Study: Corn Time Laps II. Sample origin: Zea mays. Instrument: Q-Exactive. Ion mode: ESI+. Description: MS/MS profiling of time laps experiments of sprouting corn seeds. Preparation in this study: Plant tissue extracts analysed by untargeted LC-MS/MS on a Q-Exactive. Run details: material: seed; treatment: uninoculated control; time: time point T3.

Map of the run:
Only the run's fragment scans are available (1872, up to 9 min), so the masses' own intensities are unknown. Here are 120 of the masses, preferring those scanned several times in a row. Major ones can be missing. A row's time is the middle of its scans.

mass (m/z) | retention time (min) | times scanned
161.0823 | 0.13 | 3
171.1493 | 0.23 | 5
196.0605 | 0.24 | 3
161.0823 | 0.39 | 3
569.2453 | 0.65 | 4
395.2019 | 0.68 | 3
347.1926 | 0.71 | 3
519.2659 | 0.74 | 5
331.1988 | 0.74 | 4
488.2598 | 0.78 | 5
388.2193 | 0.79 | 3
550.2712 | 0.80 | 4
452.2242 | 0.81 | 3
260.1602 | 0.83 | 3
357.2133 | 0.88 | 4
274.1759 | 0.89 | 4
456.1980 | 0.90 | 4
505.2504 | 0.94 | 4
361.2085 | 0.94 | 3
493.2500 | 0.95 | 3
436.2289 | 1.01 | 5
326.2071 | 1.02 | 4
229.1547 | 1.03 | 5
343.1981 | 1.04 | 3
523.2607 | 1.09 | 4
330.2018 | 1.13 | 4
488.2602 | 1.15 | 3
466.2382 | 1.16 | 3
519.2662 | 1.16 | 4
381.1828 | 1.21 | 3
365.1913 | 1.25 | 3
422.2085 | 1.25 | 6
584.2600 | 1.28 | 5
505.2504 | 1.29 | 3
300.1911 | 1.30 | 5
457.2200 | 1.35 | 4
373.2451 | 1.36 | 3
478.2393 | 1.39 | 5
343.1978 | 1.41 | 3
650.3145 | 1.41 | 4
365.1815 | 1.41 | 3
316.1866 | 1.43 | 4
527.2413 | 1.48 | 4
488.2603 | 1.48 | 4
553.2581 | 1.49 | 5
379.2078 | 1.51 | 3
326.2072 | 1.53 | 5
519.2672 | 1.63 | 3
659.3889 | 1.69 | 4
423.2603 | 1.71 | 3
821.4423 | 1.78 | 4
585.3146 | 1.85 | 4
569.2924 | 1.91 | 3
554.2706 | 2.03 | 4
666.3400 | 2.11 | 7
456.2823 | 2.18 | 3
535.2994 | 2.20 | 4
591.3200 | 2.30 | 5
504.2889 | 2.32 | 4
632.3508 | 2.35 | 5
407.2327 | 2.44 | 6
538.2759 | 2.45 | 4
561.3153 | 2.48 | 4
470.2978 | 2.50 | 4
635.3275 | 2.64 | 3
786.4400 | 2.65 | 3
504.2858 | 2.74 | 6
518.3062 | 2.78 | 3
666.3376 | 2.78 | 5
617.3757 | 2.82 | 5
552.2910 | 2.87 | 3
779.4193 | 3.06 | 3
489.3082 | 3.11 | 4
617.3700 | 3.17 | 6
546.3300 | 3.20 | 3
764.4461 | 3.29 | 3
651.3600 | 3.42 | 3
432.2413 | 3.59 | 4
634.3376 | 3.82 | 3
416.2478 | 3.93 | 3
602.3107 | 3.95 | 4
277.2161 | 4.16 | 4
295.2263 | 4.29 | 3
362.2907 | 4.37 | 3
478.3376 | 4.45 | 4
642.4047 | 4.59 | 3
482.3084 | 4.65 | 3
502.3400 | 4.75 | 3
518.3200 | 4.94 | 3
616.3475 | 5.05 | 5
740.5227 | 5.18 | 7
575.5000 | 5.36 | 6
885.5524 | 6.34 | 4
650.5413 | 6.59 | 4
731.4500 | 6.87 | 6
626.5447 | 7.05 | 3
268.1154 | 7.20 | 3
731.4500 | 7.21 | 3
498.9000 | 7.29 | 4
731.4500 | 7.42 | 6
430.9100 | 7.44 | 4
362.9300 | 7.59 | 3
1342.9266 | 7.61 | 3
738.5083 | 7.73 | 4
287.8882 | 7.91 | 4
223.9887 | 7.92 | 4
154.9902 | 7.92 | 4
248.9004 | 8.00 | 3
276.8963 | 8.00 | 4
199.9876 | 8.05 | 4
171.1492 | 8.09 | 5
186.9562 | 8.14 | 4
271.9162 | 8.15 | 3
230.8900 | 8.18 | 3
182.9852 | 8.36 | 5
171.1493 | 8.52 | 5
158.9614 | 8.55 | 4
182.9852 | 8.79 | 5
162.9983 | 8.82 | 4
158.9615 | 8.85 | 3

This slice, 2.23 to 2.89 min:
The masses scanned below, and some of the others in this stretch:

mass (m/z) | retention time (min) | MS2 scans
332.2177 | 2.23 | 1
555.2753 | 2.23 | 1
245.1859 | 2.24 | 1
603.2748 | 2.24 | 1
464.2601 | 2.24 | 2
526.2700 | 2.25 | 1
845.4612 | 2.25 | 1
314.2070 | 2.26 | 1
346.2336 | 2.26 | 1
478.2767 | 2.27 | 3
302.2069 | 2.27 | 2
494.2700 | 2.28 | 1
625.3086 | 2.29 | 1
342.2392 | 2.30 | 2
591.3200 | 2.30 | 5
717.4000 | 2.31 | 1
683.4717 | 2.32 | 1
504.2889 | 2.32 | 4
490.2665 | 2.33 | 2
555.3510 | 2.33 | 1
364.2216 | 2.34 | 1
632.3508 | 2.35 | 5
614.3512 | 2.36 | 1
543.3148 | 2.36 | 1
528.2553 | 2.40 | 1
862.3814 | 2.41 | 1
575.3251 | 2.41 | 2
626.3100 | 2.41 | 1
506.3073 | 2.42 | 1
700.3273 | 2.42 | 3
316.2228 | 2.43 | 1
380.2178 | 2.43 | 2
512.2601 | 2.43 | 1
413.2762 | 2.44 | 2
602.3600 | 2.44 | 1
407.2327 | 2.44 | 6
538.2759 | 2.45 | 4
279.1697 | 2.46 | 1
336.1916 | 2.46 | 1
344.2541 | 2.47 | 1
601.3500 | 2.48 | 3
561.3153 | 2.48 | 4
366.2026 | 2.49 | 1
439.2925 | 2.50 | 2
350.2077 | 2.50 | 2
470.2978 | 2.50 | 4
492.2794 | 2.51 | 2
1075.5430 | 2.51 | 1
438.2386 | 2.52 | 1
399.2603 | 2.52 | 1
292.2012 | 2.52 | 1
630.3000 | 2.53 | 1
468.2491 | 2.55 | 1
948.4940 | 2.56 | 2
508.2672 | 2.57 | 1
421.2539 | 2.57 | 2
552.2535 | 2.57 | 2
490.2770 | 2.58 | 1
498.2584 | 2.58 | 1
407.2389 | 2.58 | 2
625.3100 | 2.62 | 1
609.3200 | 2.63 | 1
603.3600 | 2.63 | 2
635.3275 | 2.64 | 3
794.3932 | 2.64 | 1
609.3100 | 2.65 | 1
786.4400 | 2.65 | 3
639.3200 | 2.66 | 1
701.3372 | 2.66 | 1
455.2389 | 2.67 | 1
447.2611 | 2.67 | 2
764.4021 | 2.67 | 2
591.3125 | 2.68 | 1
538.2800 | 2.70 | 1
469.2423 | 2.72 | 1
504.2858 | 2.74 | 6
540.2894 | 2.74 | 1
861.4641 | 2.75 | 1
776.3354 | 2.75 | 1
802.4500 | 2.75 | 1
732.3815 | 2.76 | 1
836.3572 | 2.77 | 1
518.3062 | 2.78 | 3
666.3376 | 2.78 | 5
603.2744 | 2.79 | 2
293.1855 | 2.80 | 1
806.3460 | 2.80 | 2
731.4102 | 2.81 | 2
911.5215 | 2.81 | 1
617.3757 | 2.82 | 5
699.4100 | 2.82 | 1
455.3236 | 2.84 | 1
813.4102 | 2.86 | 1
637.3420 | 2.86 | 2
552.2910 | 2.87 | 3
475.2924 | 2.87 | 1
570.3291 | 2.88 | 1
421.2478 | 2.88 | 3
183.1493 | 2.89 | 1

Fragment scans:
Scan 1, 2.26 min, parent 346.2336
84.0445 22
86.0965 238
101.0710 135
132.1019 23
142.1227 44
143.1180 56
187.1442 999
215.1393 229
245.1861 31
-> Tentatively Thr-Ile-Leu, CCC(C)C(NC(=O)C(N)C(C)O)C(=O)NC(CC(C)C)C(=O)O or a related isomer (C16H31N3O5, [M+H]+). (p = 0.51). Likely class: Polypeptides.
Structure candidates for C16H31N3O5 [M+H]+, most likely first: 0.09 Thr-Ile-Leu, CCC(C)C(NC(=O)C(N)C(C)O)C(=O)NC(CC(C)C)C(=O)O; 0.05 Thr-Ile-Ile, CCC(C)C(NC(=O)C(NC(=O)C(N)C(C)O)C(C)CC)C(=O)O; 0.05 Thr-Leu-Leu, CC(C)CC(NC(=O)C(CC(C)C)NC(=O)C(N)C(C)O)C(=O)O; 0.04 Thr-Leu-Ile, CCC(C)C(NC(=O)C(CC(C)C)NC(=O)C(N)C(C)O)C(=O)O; 0.77 other
Peak assignments: m/z 215.1393 C10H19N2O3+; m/z 187.1442 C9H19N2O2+; m/z 143.1180 C7H15N2O+; m/z 142.1227 C8H16NO+; m/z 101.0710 C4H9N2O+; m/z 86.0965 C5H12N+

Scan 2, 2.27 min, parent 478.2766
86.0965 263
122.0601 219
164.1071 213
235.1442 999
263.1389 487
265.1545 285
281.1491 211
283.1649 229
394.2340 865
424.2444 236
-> Losses from the precursor: 3 H2O to 424.2444. By mass alone: 86.0965 C5H12N+. Formula: undetermined. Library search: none.

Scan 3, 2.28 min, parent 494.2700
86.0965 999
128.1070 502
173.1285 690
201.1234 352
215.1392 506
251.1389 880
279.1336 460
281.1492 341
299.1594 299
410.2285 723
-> Likely formula C21H39N3O10 ([M+H]+, ion C21H40N3O10+). (p = 0.83).
Peak assignments: m/z 410.2285 C20H32N3O6+; m/z 299.1594 C14H23N2O5+; m/z 251.1389 C13H19N2O3+; m/z 215.1392 C10H19N2O3+; m/z 201.1234 C9H17N2O3+; m/z 173.1285 C8H17N2O2+; m/z 128.1070 C7H14NO+; m/z 86.0965 C5H12N+

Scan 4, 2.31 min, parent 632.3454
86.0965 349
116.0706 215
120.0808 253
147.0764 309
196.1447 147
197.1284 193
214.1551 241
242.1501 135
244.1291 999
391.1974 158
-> By mass alone: 120.0808 C8H10N+, 116.0706 C5H10NO2+, 86.0965 C5H12N+. Formula: undetermined. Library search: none.

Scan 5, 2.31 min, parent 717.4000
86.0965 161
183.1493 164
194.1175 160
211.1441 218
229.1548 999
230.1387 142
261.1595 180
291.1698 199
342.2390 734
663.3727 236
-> Losses from the precursor: 3 H2O to 663.3727. By mass alone: 86.0965 C5H12N+. Formula: undetermined. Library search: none.

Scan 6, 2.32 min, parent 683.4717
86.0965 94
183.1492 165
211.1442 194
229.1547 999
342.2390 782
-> Best ion formula, uncertain: C34H63N6O8+. (p = 0.80).
Peak assignments: m/z 342.2390 C17H32N3O4+; m/z 229.1547 C11H21N2O3+; m/z 211.1442 C11H19N2O2+; m/z 183.1492 C10H19N2O+; m/z 86.0965 C5H12N+

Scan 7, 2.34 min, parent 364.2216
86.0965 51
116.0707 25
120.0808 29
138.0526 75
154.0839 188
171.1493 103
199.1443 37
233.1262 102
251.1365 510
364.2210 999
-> Tentatively diprotin A, CCC(C)C(N)C(=O)N1CCCC1C(=O)NC(C(=O)O)C(C)CC or a related isomer (C17H31N3O4, [M+Na]+). (p = 0.58).
Structure candidates for C17H31N3O4 [M+Na]+, most likely first: 0.19 diprotin A, CCC(C)C(N)C(=O)N1CCCC1C(=O)NC(C(=O)O)C(C)CC; 0.81 other
Peak assignments: m/z 364.2210 C17H31N3NaO4+ precursor; m/z 251.1365 C11H20N2NaO3+; m/z 233.1262 C11H18N2NaO2+; m/z 171.1493 C9H19N2O+; m/z 154.0839 C6H13NNaO2+; m/z 138.0526 C5H9NNaO2+; m/z 120.0808 C8H10N+; m/z 116.0707 C5H10NO2+; m/z 86.0965 C5H12N+

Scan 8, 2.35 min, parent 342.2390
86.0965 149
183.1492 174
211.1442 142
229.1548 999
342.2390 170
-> Elutes with scan 7, and the two masses fit one molecule, C17H31N3O4, as [M+Na]+ there and [M+H]+ here. [M+H]+, C17H31N3O4, C(C)C(C)C(NC(=O)C1CCCN1C(=O)C(N)C(C)CC)C(=O)O, diprotin A [level 2] A positional isomer or stereoisomer could give the same spectrum. Compound class: Organic acids and derivatives / Carboxylic acids and derivatives.
Peak assignments: m/z 342.2390 C17H32N3O4+ precursor; m/z 229.1548 C11H21N2O3+; m/z 211.1442 C11H19N2O2+; m/z 183.1492 C10H19N2O+; m/z 86.0965 C5H12N+

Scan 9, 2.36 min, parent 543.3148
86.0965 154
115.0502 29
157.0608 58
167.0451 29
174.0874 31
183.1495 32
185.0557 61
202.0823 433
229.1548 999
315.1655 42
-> Likely formula C24H42N6O8 ([M+H]+, ion C24H43N6O8+). (p = 0.78).
Peak assignments: m/z 315.1655 C13H23N4O5+; m/z 229.1548 C11H21N2O3+; m/z 202.0823 C7H12N3O4+; m/z 157.0608 C6H9N2O3+; m/z 86.0965 C5H12N+

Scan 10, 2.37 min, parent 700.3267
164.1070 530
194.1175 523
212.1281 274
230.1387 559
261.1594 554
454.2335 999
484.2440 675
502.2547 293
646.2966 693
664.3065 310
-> Losses from the precursor: 2 H2O to 664.3065, 3 H2O to 646.2966. Formula: undetermined. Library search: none.

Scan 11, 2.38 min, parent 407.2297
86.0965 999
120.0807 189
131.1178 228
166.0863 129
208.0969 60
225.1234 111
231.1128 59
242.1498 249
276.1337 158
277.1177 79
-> Tentatively Leu-Gln-Phe, CC(C)CC(N)C(=O)NC(CCC(N)=O)C(=O)NC(Cc1ccccc1)C(=O)O or a related isomer (C20H30N4O5, [M+H]+). (p = 0.52).
Structure candidates for C20H30N4O5 [M+H]+, most likely first: 0.38 Leu-Gln-Phe, CC(C)CC(N)C(=O)NC(CCC(N)=O)C(=O)NC(Cc1ccccc1)C(=O)O; 0.04 Ile-Gln-Phe, CCC(C)C(N)C(=O)NC(CCC(N)=O)C(=O)NC(Cc1ccccc1)C(=O)O; 0.58 other
Peak assignments: m/z 277.1177 C14H17N2O4+; m/z 276.1337 C14H18N3O3+; m/z 242.1498 C11H20N3O3+; m/z 231.1128 C13H15N2O2+; m/z 225.1234 C11H17N2O3+; m/z 208.0969 C11H14NO3+; m/z 166.0863 C9H12NO2+; m/z 131.1178 C6H15N2O+; m/z 120.0807 C8H10N+; m/z 86.0965 C5H12N+

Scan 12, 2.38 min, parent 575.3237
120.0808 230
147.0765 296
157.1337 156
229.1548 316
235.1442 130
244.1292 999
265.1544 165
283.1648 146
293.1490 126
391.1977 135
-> By mass alone: 120.0808 C8H10N+. Formula: undetermined. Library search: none.

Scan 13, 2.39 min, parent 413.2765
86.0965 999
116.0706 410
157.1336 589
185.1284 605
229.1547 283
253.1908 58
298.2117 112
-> Tentatively CCC(C)C(N)C(=O)NC(CC(C)C)C(=O)NC(C)C(=O)N1CCCC1C(=O)O or a related isomer (C20H36N4O5, [M+H]+). (p = 0.52). Likely class: Polypeptides.
Peak assignments: m/z 298.2117 C15H28N3O3+; m/z 253.1908 C14H25N2O2+; m/z 229.1547 C11H21N2O3+; m/z 185.1284 C9H17N2O2+; m/z 157.1336 C8H17N2O+; m/z 116.0706 C5H10NO2+; m/z 86.0965 C5H12N+

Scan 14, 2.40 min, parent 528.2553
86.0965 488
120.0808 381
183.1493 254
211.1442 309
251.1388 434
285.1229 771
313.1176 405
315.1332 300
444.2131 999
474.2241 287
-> Losses from the precursor: 3 H2O to 474.2241. By mass alone: 120.0808 C8H10N+, 86.0965 C5H12N+. Formula: undetermined. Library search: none.

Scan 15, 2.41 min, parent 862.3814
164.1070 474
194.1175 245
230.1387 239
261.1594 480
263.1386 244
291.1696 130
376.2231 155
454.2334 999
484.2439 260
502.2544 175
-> Formula: undetermined. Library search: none.

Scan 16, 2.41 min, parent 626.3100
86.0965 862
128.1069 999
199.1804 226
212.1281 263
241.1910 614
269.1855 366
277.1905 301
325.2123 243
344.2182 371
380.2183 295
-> By mass alone: 86.0965 C5H12N+. Formula: undetermined. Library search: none.

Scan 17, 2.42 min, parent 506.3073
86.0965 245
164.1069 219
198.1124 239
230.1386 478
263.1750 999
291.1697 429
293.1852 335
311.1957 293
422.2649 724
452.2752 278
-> Losses from the precursor: 3 H2O to 452.2752. By mass alone: 86.0965 C5H12N+. Formula: undetermined. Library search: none.

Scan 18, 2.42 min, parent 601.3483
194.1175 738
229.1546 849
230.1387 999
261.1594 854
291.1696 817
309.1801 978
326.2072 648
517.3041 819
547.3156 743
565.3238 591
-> Best ion formula, uncertain: C28H49N4O10+. A better scan would help confirm this. (p = 0.67).
Peak assignments: m/z 565.3238 C28H45N4O8+ (loss of 2 H2O); m/z 547.3156 C28H43N4O7+ (loss of 3 H2O); m/z 326.2072 C16H28N3O4+; m/z 309.1801 C16H25N2O4+; m/z 291.1696 C16H23N2O3+; m/z 261.1594 C15H21N2O2+; m/z 230.1387 C11H20NO4+; m/z 229.1546 C11H21N2O3+; m/z 194.1175 C11H16NO2+

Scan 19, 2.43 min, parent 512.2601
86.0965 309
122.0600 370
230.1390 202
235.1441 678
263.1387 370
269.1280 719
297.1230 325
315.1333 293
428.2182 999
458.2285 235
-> Best ion formula, uncertain: C24H38N3O9+. A better scan would help confirm this. (p = 0.70).
Peak assignments: m/z 458.2285 C24H32N3O6+ (loss of 3 H2O); m/z 428.2182 C23H30N3O5+; m/z 315.1333 C14H21NO7+•; m/z 269.1280 C16H17N2O2+; m/z 263.1387 C14H19N2O3+; m/z 235.1441 C13H19N2O2+; m/z 230.1390 C11H20NO4+; m/z 122.0600 C7H8NO+; m/z 86.0965 C5H12N+

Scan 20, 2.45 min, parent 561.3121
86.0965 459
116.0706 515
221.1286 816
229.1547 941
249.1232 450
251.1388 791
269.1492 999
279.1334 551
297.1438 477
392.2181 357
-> By mass alone: 116.0706 C5H10NO2+, 86.0965 C5H12N+. Formula: undetermined. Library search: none.

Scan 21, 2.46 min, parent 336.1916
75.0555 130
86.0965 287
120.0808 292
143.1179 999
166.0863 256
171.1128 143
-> Likely formula C17H25N3O4 ([M+H]+, ion C17H26N3O4+). (p = 0.99).
Structure candidates for C17H25N3O4 [M+H]+, most likely first: 0.22 Gly-Ile-Phe, CCC(C)C(NC(=O)CN)C(=O)NC(Cc1ccccc1)C(=O)O; 0.19 Gly-Leu-Phe, CC(C)CC(NC(=O)CN)C(=O)NC(Cc1ccccc1)C(=O)O; 0.59 other
Peak assignments: m/z 171.1128 C8H15N2O2+; m/z 166.0863 C9H12NO2+; m/z 143.1179 C7H15N2O+; m/z 120.0808 C8H10N+; m/z 86.0965 C5H12N+; m/z 75.0555 C2H7N2O+

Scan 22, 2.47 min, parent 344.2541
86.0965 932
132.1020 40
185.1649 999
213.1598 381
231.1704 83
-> Tentatively Val-Leu-Ile, CCC(C)C(NC(=O)C(CC(C)C)NC(=O)C(N)C(C)C)C(=O)O or a related isomer (C17H33N3O4, [M+H]+). (p = 0.51). Likely class: Polypeptides.
Peak assignments: m/z 231.1704 C11H23N2O3+; m/z 213.1598 C11H21N2O2+; m/z 185.1649 C10H21N2O+; m/z 132.1020 C6H14NO2+; m/z 86.0965 C5H12N+

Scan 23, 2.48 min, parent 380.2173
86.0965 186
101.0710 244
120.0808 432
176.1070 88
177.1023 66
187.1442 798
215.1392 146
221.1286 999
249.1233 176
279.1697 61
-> Likely formula C19H29N3O5 ([M+H]+, ion C19H30N3O5+). (p = 1.00). Likely class: Polypeptides.
Structure candidates for C19H29N3O5 [M+H]+, most likely first: 0.16 Thr-Phe-Ile, CCC(C)C(NC(=O)C(Cc1ccccc1)NC(=O)C(N)C(C)O)C(=O)O; 0.05 Thr-Phe-Leu, CC(C)CC(NC(=O)C(Cc1ccccc1)NC(=O)C(N)C(C)O)C(=O)O; 0.79 other
Peak assignments: m/z 279.1697 C15H23N2O3+; m/z 249.1233 C13H17N2O3+; m/z 221.1286 C12H17N2O2+; m/z 215.1392 C10H19N2O3+; m/z 187.1442 C9H19N2O2+; m/z 177.1023 C10H13N2O+; m/z 176.1070 C11H14NO+; m/z 120.0808 C8H10N+; m/z 101.0710 C4H9N2O+; m/z 86.0965 C5H12N+

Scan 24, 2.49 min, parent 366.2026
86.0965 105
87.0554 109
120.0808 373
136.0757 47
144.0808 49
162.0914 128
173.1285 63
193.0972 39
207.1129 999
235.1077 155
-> Likely formula C18H27N3O5 ([M+H]+, ion C18H28N3O5+). (p = 1.00). Likely class: Polypeptides.
Structure candidates for C18H27N3O5 [M+H]+, most likely first: 0.20 Ser-Phe-Leu, CC(C)CC(NC(=O)C(Cc1ccccc1)NC(=O)C(N)CO)C(=O)O; 0.14 Ser-Phe-Ile, CCC(C)C(NC(=O)C(Cc1ccccc1)NC(=O)C(N)CO)C(=O)O; 0.66 other
Peak assignments: m/z 235.1077 C12H15N2O3+; m/z 207.1129 C11H15N2O2+; m/z 173.1285 C8H17N2O2+; m/z 162.0914 C10H12NO+; m/z 144.0808 C10H10N+; m/z 136.0757 C8H10NO+; m/z 120.0808 C8H10N+; m/z 87.0554 C3H7N2O+; m/z 86.0965 C5H12N+

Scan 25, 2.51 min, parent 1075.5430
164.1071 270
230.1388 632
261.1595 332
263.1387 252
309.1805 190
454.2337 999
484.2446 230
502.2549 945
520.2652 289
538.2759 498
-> Likely formula C26H39N3O9 ([2M+H]+, ion C52H79N6O18+). Another ion of the same compound would help confirm this. (p = 0.81).
Peak assignments: m/z 484.2446 C26H34N3O6+; m/z 454.2337 C25H32N3O5+; m/z 263.1387 C14H19N2O3+; m/z 261.1595 C15H21N2O2+; m/z 164.1071 C10H14NO+

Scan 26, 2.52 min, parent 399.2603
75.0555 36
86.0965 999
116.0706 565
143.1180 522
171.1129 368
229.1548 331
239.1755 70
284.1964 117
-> Tentatively Ile-Gly-Leu-Pro, CCC(C)C(N)C(=O)NCC(=O)NC(CC(C)C)C(=O)N1CCCC1C(=O)O or a related isomer (C19H34N4O5, [M+H]+). (p = 0.52).
Peak assignments: m/z 284.1964 C14H26N3O3+; m/z 239.1755 C13H23N2O2+; m/z 229.1548 C11H21N2O3+; m/z 171.1129 C8H15N2O2+; m/z 143.1180 C7H15N2O+; m/z 116.0706 C5H10NO2+; m/z 86.0965 C5H12N+

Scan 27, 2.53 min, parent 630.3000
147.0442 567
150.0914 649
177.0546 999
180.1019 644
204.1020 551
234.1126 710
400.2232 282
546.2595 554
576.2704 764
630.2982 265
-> Likely formula C32H43N3O10 ([M+H]+, ion C32H44N3O10+). (p = 0.86).
Peak assignments: m/z 630.2982 C32H44N3O10+ precursor; m/z 576.2704 C32H38N3O7+ (loss of 3 H2O); m/z 546.2595 C31H36N3O6+; m/z 400.2232 C22H30N3O4+; m/z 234.1126 C13H16NO3+; m/z 204.1020 C12H14NO2+; m/z 180.1019 C10H14NO2+; m/z 177.0546 C10H9O3+; m/z 150.0914 C9H12NO+; m/z 147.0442 C9H7O2+

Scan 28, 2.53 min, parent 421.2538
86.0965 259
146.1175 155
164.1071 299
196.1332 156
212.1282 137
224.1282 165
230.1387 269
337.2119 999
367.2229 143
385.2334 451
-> Losses from the precursor: 2 H2O to 385.2334, 3 H2O to 367.2229. Tentative formulas, best first: C19H37N2O8+, score 0.58. Top candidate: [M+H]+ of C19H36N2O8. If C19H37N2O8+: fragment formulas: 385.2334 C19H33N2O6+, 367.2229 C19H31N2O5+, 337.2119 C18H29N2O4+, 230.1387 C11H20NO4+, 224.1282 C12H18NO3+, 212.1282 C11H18NO3+, 196.1332 C11H18NO2+, 164.1071 C10H14NO+, 146.1175 C7H16NO2+, 86.0965 C5H12N+. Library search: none.

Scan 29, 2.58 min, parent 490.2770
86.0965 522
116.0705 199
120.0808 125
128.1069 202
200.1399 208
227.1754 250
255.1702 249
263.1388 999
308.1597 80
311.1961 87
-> By mass alone: 120.0808 C8H10N+, 116.0705 C5H10NO2+, 86.0965 C5H12N+. Formula: undetermined. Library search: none.

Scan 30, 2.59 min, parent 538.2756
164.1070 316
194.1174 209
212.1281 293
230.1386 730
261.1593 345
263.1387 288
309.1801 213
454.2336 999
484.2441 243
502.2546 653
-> Elutes with scan 25, and together they fit one molecule, C26H39N3O9, as [2M+H]+ there and [M+H]+ here. The ion is then C26H40N3O9+.
Structure candidates for C26H39N3O9 [M+H]+, most likely first: 0.11 CC(C)CC(NCC(=O)C(O)C(O)C(O)CO)C(=O)N1CCCC1C(=O)NC(Cc1ccccc1)C(=O)O (in silico); 0.05 CCC(C)C(NCC(=O)C(O)C(O)C(O)CO)C(=O)N1CCCC1C(=O)NC(Cc1ccccc1)C(=O)O (in silico); 0.84 other
Peak assignments: m/z 502.2546 C26H36N3O7+ (loss of 2 H2O); m/z 484.2441 C26H34N3O6+ (loss of 3 H2O); m/z 454.2336 C25H32N3O5+; m/z 309.1801 C16H25N2O4+; m/z 263.1387 C14H19N2O3+; m/z 261.1593 C15H21N2O2+; m/z 230.1386 C11H20NO4+; m/z 212.1281 C11H18NO3+; m/z 194.1174 C11H16NO2+; m/z 164.1070 C10H14NO+

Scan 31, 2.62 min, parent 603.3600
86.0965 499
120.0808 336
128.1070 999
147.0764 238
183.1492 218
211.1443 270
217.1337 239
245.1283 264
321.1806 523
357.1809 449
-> By mass alone: 120.0808 C8H10N+, 86.0965 C5H12N+. Formula: undetermined. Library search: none.

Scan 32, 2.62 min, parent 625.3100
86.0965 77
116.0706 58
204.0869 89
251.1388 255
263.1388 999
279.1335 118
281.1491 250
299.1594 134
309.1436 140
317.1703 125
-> Likely formula C29H44N4O11 ([M+H]+, ion C29H45N4O11+). (p = 0.89).
Structure candidates for C29H44N4O11 [M+H]+, most likely first: 0.07 CCC(C)C(NC(=O)C(CO)NCC(=O)C(O)C(O)C(O)CO)C(=O)NC(Cc1ccccc1)C(=O)N1CCCC1C(=O)O (in silico); 0.05 CC(C)CC(NC(=O)C(CO)NCC(=O)C(O)C(O)C(O)CO)C(=O)NC(Cc1ccccc1)C(=O)N1CCCC1C(=O)O (in silico); 0.88 other
Peak assignments: m/z 317.1703 C14H25N2O6+; m/z 309.1436 C15H21N2O5+; m/z 299.1594 C14H23N2O5+; m/z 281.1491 C14H21N2O4+; m/z 279.1335 C14H19N2O4+; m/z 263.1388 C14H19N2O3+; m/z 251.1388 C13H19N2O3+; m/z 204.0869 C8H14NO5+; m/z 116.0706 C5H10NO2+; m/z 86.0965 C5H12N+

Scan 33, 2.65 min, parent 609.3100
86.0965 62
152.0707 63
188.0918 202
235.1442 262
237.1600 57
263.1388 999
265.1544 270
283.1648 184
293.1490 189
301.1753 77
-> Likely formula C29H44N4O10 ([M+H]+, ion C29H45N4O10+). (p = 0.80).
Peak assignments: m/z 301.1753 C14H25N2O5+; m/z 293.1490 C15H21N2O4+; m/z 283.1648 C14H23N2O4+; m/z 265.1544 C14H21N2O3+; m/z 263.1388 C14H19N2O3+; m/z 237.1600 C13H21N2O2+; m/z 235.1442 C13H19N2O2+; m/z 188.0918 C8H14NO4+; m/z 152.0707 C8H10NO2+; m/z 86.0965 C5H12N+

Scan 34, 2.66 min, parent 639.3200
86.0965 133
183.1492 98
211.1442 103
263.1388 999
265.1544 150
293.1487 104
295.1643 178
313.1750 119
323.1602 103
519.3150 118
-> Likely formula C30H46N4O11 ([M+H]+, ion C30H47N4O11+). (p = 0.89). Likely class: Carboxylic acids and derivatives.
Structure candidates for C30H46N4O11 [M+H]+, most likely first: 0.18 CC(C)CC(NC(=O)C(NCC(=O)C(O)C(O)C(O)CO)C(C)O)C(=O)NC(Cc1ccccc1)C(=O)N1CCCC1C(=O)O (in silico); 0.82 other
Peak assignments: m/z 323.1602 C16H23N2O5+; m/z 313.1750 C15H25N2O5+; m/z 295.1643 C15H23N2O4+; m/z 293.1487 C15H21N2O4+; m/z 265.1544 C14H21N2O3+; m/z 263.1388 C14H19N2O3+; m/z 211.1442 C11H19N2O2+; m/z 183.1492 C10H19N2O+; m/z 86.0965 C5H12N+

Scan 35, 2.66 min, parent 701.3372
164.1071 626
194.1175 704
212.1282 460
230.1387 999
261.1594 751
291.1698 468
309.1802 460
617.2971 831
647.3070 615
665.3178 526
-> Losses from the precursor: 2 H2O to 665.3178, 3 H2O to 647.3070. Tentative formulas, best first: C41H47F2N2O6+, score 0.85; C35H49N4O11+, score 0.10. Top candidate: [M+H]+ of C41H46F2N2O6. If C41H47F2N2O6+: assigned ions: 665.3178 C41H43F2N2O4+, 647.3070 C41H41F2N2O3+, 230.1387 C11H20NO4+. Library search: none.

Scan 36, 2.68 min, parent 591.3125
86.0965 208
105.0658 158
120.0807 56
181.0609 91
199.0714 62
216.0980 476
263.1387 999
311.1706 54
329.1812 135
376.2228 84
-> Likely formula C28H42N6O8 ([M+H]+, ion C28H43N6O8+). A better scan would help confirm this. (p = 0.81).
Peak assignments: m/z 376.2228 C20H30N3O4+; m/z 329.1812 C14H25N4O5+; m/z 263.1387 C14H19N2O3+; m/z 216.0980 C8H14N3O4+; m/z 181.0609 C8H9N2O3+; m/z 120.0807 C8H10N+; m/z 105.0658 C3H9N2O2+; m/z 86.0965 C5H12N+

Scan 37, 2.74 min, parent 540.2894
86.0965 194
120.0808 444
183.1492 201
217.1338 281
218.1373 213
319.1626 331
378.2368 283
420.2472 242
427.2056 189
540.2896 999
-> Losses from the precursor: C6H10O5 to 378.2368. By mass alone: 120.0808 C8H10N+, 86.0965 C5H12N+. Formula: undetermined. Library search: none.

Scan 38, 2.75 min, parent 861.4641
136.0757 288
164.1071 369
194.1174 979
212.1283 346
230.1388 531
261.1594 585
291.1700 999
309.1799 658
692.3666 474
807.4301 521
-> Losses from the precursor: 3 H2O to 807.4301. Formula: undetermined. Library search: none.

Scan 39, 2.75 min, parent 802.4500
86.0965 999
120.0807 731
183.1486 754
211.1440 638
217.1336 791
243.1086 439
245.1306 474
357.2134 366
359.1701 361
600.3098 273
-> By mass alone: 120.0807 C8H10N+, 86.0965 C5H12N+. Formula: undetermined. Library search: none.

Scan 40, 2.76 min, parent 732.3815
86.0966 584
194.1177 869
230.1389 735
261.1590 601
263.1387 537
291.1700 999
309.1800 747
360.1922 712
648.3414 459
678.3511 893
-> Losses from the precursor: 3 H2O to 678.3511. By mass alone: 86.0966 C5H12N+. Formula: undetermined. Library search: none.

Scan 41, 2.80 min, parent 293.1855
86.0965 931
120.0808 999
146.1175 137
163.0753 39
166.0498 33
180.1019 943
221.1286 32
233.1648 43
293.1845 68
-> Likely COC(=O)C(Cc1ccccc1)NC(=O)C(N)CC(C)C or a close isomer (C16H24N2O3, [M+H]+). (p = 0.70). Likely class: Carboxylic acids and derivatives.
Peak assignments: m/z 293.1845 C16H25N2O3+ precursor; m/z 233.1648 C14H21N2O+ (loss of C2H4O2); m/z 180.1019 C10H14NO2+; m/z 146.1175 C7H16NO2+; m/z 120.0808 C8H10N+; m/z 86.0965 C5H12N+

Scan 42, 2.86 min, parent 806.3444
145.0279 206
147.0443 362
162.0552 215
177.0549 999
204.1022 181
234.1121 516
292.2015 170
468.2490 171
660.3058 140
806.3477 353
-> Likely formula C42H51N3O13 ([M+H]+, ion C42H52N3O13+). (p = 0.85).
Peak assignments: m/z 806.3477 C42H52N3O13+ precursor; m/z 468.2490 C26H34N3O5+; m/z 292.2015 C16H26N3O2+; m/z 234.1121 C13H16NO3+; m/z 204.1022 C12H14NO2+; m/z 177.0549 C10H9O3+; m/z 162.0552 C9H8NO2+; m/z 147.0443 C9H7O2+; m/z 145.0279 C9H5O2+

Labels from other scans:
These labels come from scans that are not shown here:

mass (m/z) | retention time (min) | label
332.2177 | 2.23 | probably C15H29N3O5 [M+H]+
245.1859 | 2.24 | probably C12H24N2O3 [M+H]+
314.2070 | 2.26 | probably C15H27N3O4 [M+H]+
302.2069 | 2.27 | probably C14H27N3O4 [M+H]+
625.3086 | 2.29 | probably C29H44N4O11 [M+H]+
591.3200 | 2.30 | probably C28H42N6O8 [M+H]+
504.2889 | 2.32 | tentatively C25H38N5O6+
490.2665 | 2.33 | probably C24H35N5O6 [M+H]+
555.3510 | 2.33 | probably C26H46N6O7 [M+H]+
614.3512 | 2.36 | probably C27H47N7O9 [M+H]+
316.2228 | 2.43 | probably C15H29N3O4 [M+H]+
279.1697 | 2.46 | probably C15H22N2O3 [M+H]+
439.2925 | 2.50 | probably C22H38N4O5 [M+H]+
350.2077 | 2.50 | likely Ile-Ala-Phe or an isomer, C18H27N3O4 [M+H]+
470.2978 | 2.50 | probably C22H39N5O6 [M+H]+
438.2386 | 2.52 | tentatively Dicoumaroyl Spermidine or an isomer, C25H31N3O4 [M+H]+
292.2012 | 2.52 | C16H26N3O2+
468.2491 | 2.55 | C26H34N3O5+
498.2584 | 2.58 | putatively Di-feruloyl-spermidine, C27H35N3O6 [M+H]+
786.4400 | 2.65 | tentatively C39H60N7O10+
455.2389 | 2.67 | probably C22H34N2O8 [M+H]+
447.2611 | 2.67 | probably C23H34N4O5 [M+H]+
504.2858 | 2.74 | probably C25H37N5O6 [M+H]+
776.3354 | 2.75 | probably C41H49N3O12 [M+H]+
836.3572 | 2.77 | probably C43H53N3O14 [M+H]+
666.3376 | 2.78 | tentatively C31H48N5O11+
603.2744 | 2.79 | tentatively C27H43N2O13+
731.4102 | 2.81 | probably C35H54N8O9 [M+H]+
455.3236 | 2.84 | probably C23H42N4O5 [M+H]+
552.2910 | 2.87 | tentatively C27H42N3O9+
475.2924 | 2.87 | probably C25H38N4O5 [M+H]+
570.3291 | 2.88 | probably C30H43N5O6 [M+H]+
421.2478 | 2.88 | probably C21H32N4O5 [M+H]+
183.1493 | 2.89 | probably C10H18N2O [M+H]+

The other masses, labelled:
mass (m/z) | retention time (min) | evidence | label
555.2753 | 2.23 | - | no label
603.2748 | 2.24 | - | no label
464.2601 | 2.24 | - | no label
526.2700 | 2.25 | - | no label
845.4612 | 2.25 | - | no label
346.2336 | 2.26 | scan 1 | tentatively Thr-Ile-Leu or an isomer, C16H31N3O5 [M+H]+
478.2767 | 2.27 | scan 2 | no label
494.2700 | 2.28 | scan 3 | probably C21H39N3O10 [M+H]+
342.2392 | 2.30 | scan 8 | putatively diprotin A or an isomer, C17H31N3O4 [M+H]+
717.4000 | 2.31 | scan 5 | no label
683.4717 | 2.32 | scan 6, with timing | probably [2M+H]+ of the molecule that gives 342.2392 (putatively diprotin A or an isomer)
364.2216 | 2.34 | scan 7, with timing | probably [M+Na]+ of the molecule that gives 342.2392 (putatively diprotin A or an isomer)
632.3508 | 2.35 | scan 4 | no label
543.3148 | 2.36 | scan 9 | probably C24H42N6O8 [M+H]+
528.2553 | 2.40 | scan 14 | no label
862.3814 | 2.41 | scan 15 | no label
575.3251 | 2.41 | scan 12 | no label
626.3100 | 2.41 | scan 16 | no label
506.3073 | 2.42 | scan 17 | no label
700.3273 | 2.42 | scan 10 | no label
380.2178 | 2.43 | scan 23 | probably C19H29N3O5 [M+H]+
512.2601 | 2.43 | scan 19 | tentatively C24H38N3O9+
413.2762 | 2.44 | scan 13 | tentatively CCC(C)C(N)C(=O)NC(CC(C)C)C(=O)NC(C)C(=O)N1CCCC1C(=O)O or an isomer, C20H36N4O5 [M+H]+
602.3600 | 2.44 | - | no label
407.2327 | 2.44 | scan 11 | tentatively Leu-Gln-Phe or an isomer, C20H30N4O5 [M+H]+
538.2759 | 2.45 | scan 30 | probably C26H39N3O9 [M+H]+
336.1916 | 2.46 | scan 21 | probably C17H25N3O4 [M+H]+
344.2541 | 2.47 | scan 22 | tentatively Val-Leu-Ile or an isomer, C17H33N3O4 [M+H]+
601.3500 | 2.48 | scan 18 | tentatively C28H49N4O10+
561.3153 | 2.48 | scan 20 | no label
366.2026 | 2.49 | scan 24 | probably C18H27N3O5 [M+H]+
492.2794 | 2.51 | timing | probably [M+Na]+ of the molecule that gives 470.2978 (C22H39N5O6)
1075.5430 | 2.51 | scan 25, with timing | probably [2M+H]+ of the molecule that gives 538.2759 (C26H39N3O9)
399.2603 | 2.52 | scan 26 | tentatively Ile-Gly-Leu-Pro or an isomer, C19H34N4O5 [M+H]+
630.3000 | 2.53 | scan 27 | probably C32H43N3O10 [M+H]+
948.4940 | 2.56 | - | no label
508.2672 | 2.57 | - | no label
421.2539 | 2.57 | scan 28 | no label
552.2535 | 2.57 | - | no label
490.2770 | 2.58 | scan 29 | no label
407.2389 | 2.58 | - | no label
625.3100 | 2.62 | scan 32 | probably C29H44N4O11 [M+H]+
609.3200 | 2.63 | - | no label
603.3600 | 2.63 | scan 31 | no label
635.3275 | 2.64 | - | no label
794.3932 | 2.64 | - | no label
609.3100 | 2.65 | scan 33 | probably C29H44N4O10 [M+H]+
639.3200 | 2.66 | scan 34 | probably C30H46N4O11 [M+H]+
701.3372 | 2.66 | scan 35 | no label
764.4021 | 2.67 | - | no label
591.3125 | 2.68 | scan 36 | probably C28H42N6O8 [M+H]+
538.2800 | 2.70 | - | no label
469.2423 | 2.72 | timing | probably [M+Na]+ of the molecule that gives 447.2611 (C23H34N4O5)
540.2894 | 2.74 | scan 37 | no label
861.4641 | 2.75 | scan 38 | no label
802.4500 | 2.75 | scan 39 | no label
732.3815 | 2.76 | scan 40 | no label
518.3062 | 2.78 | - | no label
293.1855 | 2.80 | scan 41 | likely COC(=O)C(Cc1ccccc1)NC(=O)C(N)CC(C)C or an isomer, C16H24N2O3 [M+H]+
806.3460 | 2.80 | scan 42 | probably C42H51N3O13 [M+H]+
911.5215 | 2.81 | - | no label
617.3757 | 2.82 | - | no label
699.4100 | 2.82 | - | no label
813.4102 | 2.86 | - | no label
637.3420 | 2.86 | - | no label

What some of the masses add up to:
- At 2.30 min, 3 masses probably come from one molecule, putatively diprotin A or an isomer (C17H31N3O4): 342.2392 [M+H]+, 364.2216 [M+Na]+ and 683.4717 [2M+H]+.
- At 2.45 min, 2 masses probably come from one molecule, C26H39N3O9: 538.2759 [M+H]+ and 1075.5430 [2M+H]+.
- At 2.50 min, 2 masses probably come from one molecule, C22H39N5O6: 470.2978 [M+H]+ and 492.2794 [M+Na]+.
- At 2.67 min, 2 masses probably come from one molecule, C23H34N4O5: 447.2611 [M+H]+ and 469.2423 [M+Na]+.